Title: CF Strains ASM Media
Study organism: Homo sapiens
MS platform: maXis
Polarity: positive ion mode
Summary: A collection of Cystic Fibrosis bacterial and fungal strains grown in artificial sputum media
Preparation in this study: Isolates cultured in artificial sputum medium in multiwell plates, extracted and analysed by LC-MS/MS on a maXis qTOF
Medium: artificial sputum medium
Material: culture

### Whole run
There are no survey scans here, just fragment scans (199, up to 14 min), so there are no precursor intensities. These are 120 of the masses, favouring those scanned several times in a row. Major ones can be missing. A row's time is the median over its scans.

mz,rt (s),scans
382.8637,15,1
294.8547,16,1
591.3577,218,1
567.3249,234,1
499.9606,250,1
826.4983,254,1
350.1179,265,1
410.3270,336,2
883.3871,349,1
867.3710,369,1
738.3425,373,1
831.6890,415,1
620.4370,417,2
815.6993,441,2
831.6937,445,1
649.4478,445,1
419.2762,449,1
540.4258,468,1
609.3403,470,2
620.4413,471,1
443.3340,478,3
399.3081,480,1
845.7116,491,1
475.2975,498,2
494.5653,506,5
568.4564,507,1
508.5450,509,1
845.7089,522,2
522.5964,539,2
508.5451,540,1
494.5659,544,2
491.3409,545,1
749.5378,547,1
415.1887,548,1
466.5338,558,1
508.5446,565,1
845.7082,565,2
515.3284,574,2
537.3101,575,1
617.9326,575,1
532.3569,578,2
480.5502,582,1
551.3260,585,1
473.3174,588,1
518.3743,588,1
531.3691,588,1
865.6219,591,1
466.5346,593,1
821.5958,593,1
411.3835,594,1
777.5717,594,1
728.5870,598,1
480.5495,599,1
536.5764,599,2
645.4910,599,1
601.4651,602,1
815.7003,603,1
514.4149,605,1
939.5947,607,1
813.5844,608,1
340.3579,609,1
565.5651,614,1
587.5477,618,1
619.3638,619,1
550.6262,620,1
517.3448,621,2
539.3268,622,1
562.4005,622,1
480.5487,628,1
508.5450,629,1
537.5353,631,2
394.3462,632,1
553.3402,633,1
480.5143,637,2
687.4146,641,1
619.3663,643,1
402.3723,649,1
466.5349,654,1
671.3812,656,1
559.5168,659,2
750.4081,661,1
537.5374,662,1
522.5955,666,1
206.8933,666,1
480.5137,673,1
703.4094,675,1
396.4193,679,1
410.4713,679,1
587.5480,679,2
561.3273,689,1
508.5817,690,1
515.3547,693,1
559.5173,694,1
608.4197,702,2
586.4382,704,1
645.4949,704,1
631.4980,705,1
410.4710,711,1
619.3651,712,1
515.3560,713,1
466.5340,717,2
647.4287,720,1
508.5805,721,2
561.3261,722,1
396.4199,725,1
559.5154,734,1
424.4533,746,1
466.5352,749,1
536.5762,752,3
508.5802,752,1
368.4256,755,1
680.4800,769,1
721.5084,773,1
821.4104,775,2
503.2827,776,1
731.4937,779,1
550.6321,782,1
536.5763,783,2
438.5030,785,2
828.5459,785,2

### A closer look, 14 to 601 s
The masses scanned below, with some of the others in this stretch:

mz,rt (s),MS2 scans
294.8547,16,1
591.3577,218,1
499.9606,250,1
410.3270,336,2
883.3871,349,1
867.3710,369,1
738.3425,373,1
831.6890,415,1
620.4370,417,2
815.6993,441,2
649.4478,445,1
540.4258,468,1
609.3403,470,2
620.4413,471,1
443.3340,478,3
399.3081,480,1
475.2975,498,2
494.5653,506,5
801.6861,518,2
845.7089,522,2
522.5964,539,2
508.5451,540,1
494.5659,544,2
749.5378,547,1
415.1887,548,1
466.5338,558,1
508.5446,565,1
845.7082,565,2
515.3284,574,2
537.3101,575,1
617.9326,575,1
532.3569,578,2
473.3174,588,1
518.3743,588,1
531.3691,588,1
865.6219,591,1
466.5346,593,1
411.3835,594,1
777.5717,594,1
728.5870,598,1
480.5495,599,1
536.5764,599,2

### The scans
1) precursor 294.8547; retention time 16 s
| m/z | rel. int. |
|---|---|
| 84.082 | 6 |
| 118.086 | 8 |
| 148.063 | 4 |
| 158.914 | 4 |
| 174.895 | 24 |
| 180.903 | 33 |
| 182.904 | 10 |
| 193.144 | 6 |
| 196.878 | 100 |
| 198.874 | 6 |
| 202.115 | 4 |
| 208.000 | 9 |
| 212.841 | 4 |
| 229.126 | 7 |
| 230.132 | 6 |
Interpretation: Losses from the precursor: H3PO4 to 196.878. Formula: undetermined. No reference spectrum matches.

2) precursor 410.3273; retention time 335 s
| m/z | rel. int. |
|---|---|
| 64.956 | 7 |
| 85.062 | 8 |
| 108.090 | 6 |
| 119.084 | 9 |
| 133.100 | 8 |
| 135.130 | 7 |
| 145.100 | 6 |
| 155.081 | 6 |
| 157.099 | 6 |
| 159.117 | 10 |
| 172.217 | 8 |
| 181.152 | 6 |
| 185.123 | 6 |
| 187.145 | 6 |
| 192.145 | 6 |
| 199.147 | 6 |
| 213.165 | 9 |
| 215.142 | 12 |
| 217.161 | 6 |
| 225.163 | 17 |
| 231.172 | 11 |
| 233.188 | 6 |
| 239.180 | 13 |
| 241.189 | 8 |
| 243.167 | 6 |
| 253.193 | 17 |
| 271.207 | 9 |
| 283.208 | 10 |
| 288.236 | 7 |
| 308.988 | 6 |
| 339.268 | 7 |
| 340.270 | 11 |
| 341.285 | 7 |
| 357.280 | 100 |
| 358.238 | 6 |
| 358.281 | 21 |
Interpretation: The ion is C24H44NO4+. Confidence 0.96. Class: Steroids and steroid derivatives.
Ranked candidates for C24H40O4 [M+NH4]+: Hyodeoxycholic acid, CC(CCC(=O)O)C1CCC2C3CC(O)C4CC(O)CCC4(C)C3CCC12C, p=0.06 | ChenoDeoxyCholic acid, CC(CCC(=O)O)C1CCC2C3C(O)CC4CC(O)CCC4(C)C3CCC12C, p=0.04 | something else, p=0.90
Peak formulas, by exact mass: 133.100 C10H13+ | 145.100 C11H13+ | 159.117 C12H15+ | 199.147 C15H19+ | 213.165 C16H21+ | 215.142 C15H19O+ | 225.163 C17H21+ | 339.268 C24H35O+ | 357.280 C24H37O2+

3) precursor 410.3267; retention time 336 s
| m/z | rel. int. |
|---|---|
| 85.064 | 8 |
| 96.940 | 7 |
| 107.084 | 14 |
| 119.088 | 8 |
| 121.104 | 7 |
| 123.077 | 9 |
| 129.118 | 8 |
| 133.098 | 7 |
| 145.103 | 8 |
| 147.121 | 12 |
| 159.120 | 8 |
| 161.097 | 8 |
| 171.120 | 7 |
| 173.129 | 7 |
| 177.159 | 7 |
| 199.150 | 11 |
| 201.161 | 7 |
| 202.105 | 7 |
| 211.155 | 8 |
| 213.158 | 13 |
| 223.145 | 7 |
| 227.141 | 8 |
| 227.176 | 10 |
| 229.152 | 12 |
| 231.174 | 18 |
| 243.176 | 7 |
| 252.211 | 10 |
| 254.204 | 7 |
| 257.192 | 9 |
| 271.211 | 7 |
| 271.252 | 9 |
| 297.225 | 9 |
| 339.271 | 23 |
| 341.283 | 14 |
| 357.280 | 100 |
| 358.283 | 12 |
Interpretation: The ion is C24H44NO4+.

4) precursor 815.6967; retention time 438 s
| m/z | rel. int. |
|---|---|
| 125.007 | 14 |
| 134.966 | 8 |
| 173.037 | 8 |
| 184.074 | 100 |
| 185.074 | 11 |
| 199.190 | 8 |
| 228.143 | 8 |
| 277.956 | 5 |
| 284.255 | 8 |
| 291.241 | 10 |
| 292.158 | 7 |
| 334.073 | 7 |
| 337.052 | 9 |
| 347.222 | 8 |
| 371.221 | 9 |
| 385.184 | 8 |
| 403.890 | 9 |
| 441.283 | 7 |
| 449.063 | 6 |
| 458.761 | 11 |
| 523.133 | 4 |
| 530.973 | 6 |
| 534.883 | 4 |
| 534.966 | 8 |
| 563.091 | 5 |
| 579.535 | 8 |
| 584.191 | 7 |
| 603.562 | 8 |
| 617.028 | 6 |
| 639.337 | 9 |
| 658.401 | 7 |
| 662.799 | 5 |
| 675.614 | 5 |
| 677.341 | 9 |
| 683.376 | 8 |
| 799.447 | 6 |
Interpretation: sphingomyelin; SM 42:1;O2; C47H95N2O6P; [M+H]+.
Peak formulas, by exact mass: 173.037 C7H10O3P+ | 184.074 C5H15NO4P+ | 291.241 C18H31N2O+ | 675.614 C39H84N2O4P+

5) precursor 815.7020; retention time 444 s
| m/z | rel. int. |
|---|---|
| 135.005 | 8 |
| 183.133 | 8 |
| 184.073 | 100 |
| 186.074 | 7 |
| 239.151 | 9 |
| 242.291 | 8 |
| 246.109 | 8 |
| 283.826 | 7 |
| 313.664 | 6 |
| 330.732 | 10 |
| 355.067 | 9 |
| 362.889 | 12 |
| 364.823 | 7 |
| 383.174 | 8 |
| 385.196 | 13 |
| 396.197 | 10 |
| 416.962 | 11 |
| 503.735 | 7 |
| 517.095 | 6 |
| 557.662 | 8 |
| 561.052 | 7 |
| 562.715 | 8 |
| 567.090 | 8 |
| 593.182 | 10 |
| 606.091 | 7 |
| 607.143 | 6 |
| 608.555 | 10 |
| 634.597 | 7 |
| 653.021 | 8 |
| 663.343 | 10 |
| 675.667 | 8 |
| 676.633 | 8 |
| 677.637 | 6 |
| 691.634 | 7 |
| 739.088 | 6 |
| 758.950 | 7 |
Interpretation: SM 42:1;O2, C47H95N2O6P, [M+H]+; sphingomyelin by its class-specific fragments.
Peak formulas, by exact mass: 184.073 C5H15NO4P+ | 239.151 C9H24N2O3P+ | 246.109 C7H21NO6P+ | 634.597 C44H76NO+ | 676.633 C40H87NO4P+

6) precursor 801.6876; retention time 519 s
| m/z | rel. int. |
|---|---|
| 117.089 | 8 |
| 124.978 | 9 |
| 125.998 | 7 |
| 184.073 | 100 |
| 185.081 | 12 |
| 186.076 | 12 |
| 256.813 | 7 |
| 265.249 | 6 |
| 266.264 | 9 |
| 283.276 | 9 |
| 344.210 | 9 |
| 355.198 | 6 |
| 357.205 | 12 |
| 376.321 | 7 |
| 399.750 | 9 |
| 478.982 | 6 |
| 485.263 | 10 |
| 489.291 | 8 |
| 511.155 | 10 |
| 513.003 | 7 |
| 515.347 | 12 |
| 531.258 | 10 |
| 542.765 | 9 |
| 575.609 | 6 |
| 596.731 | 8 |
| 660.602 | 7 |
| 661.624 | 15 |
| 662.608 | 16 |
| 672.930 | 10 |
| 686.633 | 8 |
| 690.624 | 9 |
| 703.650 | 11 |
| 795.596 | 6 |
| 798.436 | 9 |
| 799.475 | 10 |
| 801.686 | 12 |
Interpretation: [M+H]+ of SM 41:1;O2, C46H93N2O6P (rule-based lipid annotation).
Peak formulas, by exact mass: 184.073 C5H15NO4P+ | 283.276 C17H35N2O+ | 355.198 C14H32N2O6P+ | 376.321 C24H42NO2+ | 575.609 C40H79O+ | 703.650 C41H88N2O4P+ | 801.686 C46H94N2O6P+ (precursor)

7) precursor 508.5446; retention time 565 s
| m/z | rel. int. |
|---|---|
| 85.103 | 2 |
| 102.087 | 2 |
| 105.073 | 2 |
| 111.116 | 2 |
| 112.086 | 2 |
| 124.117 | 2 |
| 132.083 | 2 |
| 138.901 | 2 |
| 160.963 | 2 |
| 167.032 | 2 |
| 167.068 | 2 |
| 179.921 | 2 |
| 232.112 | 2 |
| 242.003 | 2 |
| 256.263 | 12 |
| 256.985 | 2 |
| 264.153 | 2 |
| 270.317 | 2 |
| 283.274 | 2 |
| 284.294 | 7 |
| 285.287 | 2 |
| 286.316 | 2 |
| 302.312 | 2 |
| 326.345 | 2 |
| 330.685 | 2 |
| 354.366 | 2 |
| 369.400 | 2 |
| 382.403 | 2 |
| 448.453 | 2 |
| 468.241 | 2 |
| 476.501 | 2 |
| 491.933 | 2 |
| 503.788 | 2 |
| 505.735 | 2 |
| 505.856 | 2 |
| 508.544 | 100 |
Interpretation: Tentative composition C34H70NO+.

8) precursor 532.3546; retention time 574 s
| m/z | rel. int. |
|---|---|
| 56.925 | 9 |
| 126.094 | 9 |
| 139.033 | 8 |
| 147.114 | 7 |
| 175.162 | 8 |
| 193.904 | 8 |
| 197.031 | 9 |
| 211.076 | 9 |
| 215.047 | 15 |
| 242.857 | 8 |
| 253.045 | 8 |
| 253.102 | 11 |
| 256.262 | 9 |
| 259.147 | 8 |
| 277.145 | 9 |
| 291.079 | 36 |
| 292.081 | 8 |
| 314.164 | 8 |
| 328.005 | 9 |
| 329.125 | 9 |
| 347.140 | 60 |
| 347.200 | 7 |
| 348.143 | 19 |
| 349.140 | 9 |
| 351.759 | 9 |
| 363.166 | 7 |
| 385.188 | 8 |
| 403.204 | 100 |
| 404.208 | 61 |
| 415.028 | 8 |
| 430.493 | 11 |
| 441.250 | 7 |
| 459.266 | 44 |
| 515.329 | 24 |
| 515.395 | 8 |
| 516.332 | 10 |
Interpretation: Tentative composition C33H46N3O3+. This scan alone may not settle the call. Confidence 0.79.
Peak formulas, by exact mass: 147.114 C6H15N2O2+ | 211.076 C14H11O2+ | 253.102 C20H13+ | 256.262 C16H34NO+ | 259.147 C20H19+ | 314.164 C21H20N3+ | 347.140 C21H19N2O3+ | 347.200 C24H27O2+ | 403.204 C25H27N2O3+ | 459.266 C29H35N2O3+ | 515.329 C33H43N2O3+

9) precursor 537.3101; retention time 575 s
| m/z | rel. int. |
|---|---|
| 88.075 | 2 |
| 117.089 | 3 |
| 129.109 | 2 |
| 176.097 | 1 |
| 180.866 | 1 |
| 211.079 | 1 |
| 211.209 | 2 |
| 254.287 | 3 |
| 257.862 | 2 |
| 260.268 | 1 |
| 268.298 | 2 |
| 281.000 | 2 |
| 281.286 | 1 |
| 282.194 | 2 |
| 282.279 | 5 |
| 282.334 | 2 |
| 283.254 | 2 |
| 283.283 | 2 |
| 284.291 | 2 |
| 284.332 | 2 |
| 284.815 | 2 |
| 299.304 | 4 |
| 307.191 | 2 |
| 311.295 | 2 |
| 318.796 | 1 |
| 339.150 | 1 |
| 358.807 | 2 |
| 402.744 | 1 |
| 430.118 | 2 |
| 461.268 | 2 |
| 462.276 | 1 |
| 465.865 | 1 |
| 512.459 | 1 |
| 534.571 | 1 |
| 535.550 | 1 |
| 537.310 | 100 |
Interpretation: Tentative composition C31H47NaO4P+. Another ion of the same compound would help confirm this.

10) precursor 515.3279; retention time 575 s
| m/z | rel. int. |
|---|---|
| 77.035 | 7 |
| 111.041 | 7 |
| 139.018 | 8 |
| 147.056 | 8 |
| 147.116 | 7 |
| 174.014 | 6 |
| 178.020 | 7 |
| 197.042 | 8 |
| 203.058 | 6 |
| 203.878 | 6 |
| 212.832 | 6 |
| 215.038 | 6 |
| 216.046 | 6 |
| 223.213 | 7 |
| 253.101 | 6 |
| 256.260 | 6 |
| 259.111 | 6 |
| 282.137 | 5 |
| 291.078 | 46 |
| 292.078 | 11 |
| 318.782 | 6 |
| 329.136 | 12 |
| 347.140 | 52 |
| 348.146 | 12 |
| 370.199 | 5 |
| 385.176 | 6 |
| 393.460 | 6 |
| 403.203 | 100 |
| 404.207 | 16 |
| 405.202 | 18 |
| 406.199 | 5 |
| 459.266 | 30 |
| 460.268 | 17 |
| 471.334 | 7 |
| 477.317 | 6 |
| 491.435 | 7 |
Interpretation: Ion C31H48O4P+, likely [M+H]+ of C31H47O4P; structure open. Confidence 0.84.
Ranked candidates for C31H47O4P [M+H]+: CC(=O)CP(=O)(Oc1ccc(C(C)(C)C)cc1C(C)(C)C)Oc1ccc(C(C)(C)C)cc1C(C)(C)C (in silico), p=0.06 | CC(C)(C)c1cc2c(c(C(C)(C)C)c1)OP(=O)(O)Oc1c(cc(C(C)(C)C)cc1C(C)(C)C)CCC2, p=0.06 | something else, p=0.88
Peak formulas, by exact mass: 147.116 C11H15+ | 291.078 C15H16O4P+ | 347.140 C19H24O4P+ | 403.203 C23H32O4P+ | 459.266 C27H40O4P+

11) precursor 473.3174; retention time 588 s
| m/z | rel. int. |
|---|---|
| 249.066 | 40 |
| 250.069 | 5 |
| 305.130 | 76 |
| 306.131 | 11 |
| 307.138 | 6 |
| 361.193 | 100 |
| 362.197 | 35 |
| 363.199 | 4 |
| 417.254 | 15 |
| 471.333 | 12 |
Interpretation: Ion C29H46O3P+, likely [M+H]+ of C29H45O3P; structure open. Confidence 0.92.
Ranked candidates for C29H45O3P [M+H]+: CC(C)(C)c1ccc(OP(C)(=O)Oc2ccc(C(C)(C)C)cc2C(C)(C)C)c(C(C)(C)C)c1, p=0.25 | bis(2,4-ditert-butylphenyl) methyl phosphite, COP(Oc1ccc(C(C)(C)C)cc1C(C)(C)C)Oc1ccc(C(C)(C)C)cc1C(C)(C)C, p=0.14 | Cc1cc(C(C)(C)C)c(OP(O)Oc2ccc(C(C)(C)C)cc2C(C)(C)C)c(C(C)(C)C)c1, p=0.11 | something else, p=0.50
Peak formulas, by exact mass: 249.066 C13H14O3P+ | 305.130 C17H22O3P+ | 361.193 C21H30O3P+ | 417.254 C25H38O3P+

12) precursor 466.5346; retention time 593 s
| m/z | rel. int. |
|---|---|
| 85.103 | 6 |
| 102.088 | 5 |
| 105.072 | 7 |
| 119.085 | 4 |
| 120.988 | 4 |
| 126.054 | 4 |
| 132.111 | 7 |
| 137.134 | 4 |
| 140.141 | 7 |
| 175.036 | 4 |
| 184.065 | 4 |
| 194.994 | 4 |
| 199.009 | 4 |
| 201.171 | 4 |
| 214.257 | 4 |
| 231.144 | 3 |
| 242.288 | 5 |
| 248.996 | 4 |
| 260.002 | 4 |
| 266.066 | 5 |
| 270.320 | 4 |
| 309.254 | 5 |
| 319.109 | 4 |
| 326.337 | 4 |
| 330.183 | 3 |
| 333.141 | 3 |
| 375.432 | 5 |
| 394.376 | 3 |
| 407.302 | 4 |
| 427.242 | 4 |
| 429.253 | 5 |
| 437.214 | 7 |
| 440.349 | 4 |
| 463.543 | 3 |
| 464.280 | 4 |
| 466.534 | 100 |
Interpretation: Tentative composition C32H68N+.

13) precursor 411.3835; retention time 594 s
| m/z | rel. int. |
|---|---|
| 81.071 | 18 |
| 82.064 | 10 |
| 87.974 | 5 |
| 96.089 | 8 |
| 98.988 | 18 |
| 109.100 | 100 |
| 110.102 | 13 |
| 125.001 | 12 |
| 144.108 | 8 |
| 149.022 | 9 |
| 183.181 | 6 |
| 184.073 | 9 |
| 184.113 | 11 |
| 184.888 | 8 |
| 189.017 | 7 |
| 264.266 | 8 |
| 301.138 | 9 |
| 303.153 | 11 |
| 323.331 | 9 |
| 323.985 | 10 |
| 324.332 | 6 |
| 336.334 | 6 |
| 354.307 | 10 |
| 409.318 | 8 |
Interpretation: Tentative composition C26H51O3+. Confidence 0.55.
Peak formulas, by exact mass: 81.071 C6H9+ | 109.100 C8H13+ | 323.331 C22H43O+

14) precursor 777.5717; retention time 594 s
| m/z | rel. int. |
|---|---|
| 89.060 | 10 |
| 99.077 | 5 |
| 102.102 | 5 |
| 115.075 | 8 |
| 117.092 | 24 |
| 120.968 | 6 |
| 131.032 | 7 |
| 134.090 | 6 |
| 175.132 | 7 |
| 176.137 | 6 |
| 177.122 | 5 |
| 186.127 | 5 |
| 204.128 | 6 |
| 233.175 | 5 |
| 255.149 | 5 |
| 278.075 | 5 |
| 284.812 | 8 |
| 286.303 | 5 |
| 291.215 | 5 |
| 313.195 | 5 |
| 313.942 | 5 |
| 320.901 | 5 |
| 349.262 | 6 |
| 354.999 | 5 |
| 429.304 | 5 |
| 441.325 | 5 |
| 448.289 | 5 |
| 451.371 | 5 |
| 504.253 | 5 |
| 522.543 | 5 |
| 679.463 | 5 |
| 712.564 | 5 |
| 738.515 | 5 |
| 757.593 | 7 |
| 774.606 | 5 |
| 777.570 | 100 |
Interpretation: Fragments with one fitting formula: 102.102 C4H12N3+, 89.060 C4H9O2+. Often a marker: 89.060 (polyethylene glycol unit); isomers are possible. Formula: undetermined. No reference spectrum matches.

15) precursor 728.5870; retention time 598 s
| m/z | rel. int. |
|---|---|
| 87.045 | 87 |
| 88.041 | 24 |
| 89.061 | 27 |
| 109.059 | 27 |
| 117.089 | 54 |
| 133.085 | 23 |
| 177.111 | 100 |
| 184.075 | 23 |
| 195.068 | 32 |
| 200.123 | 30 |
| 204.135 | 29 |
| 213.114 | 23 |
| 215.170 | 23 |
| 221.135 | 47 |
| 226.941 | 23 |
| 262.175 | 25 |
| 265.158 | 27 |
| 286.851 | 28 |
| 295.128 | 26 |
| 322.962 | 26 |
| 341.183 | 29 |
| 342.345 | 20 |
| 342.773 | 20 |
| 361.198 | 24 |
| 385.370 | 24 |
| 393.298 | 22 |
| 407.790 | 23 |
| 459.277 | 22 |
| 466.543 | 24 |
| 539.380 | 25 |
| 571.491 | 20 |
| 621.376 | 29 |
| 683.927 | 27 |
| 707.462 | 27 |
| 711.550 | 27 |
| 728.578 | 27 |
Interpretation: Tentative composition C38H82NO11+.

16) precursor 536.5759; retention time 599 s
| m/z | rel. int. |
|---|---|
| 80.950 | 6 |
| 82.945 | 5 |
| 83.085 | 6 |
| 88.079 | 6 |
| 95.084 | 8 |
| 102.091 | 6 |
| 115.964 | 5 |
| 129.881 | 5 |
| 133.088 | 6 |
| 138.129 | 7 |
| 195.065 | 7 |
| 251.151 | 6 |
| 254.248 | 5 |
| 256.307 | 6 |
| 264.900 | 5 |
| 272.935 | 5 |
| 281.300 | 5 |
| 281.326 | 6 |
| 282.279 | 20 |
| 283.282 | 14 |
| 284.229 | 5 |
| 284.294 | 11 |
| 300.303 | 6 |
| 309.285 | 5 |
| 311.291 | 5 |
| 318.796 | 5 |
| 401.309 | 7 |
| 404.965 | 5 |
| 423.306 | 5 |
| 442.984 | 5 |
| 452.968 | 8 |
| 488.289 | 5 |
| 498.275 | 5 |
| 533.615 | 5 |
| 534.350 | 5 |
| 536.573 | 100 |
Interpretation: Tentative composition C36H74NO+. This scan alone may not settle the call.

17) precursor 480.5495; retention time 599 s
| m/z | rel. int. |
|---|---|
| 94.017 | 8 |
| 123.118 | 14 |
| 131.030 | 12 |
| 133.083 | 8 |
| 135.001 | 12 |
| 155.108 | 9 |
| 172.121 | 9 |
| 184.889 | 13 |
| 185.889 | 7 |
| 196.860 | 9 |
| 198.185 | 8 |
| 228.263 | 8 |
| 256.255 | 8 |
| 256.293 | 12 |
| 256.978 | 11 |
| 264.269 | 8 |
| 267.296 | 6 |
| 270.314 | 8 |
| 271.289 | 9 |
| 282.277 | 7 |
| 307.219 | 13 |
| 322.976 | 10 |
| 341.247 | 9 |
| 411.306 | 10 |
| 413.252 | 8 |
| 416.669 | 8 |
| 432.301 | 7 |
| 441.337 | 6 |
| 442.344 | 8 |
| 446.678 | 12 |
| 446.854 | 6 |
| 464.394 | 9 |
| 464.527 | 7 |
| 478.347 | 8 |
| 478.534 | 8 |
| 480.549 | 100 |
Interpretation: Tentative composition C33H70N+.

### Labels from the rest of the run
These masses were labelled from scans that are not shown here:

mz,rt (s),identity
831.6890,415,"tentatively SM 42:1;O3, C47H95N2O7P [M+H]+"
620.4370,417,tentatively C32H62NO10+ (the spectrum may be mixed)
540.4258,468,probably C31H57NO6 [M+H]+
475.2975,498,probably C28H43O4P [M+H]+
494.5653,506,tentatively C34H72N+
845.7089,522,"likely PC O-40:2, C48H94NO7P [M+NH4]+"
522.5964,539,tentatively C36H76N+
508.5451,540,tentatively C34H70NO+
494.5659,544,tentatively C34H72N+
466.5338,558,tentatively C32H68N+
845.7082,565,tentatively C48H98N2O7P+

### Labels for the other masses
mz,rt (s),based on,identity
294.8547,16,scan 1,no label
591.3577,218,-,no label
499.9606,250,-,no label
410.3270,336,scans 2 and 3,C24H44NO4+
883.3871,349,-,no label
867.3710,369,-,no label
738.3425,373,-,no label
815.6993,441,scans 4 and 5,"SM 42:1;O2, C47H95N2O6P [M+H]+"
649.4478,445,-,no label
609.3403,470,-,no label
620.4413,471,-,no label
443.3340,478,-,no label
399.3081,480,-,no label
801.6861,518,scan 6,"SM 41:1;O2, C46H93N2O6P [M+H]+"
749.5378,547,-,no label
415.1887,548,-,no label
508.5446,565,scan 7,tentatively C34H70NO+
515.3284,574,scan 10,probably C31H47O4P [M+H]+
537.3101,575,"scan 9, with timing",probably [M+Na]+ of the molecule that gives 515.3284 (C31H47O4P)
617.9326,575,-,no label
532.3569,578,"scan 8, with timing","tentatively C33H46N3O3+, though it may just be [M+NH4]+ of the molecule that gives 515.3284 (C31H47O4P)"
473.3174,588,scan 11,probably C29H45O3P [M+H]+
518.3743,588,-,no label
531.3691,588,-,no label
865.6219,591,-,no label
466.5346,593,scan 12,tentatively C32H68N+
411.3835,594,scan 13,tentatively C26H51O3+
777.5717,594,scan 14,no label
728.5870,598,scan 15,tentatively C38H82NO11+
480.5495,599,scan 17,tentatively C33H70N+
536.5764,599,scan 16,tentatively C36H74NO+

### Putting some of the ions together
- At 574 s, 2 masses probably come from one molecule, C31H47O4P: 515.3284 [M+H]+ and 537.3101 [M+Na]+.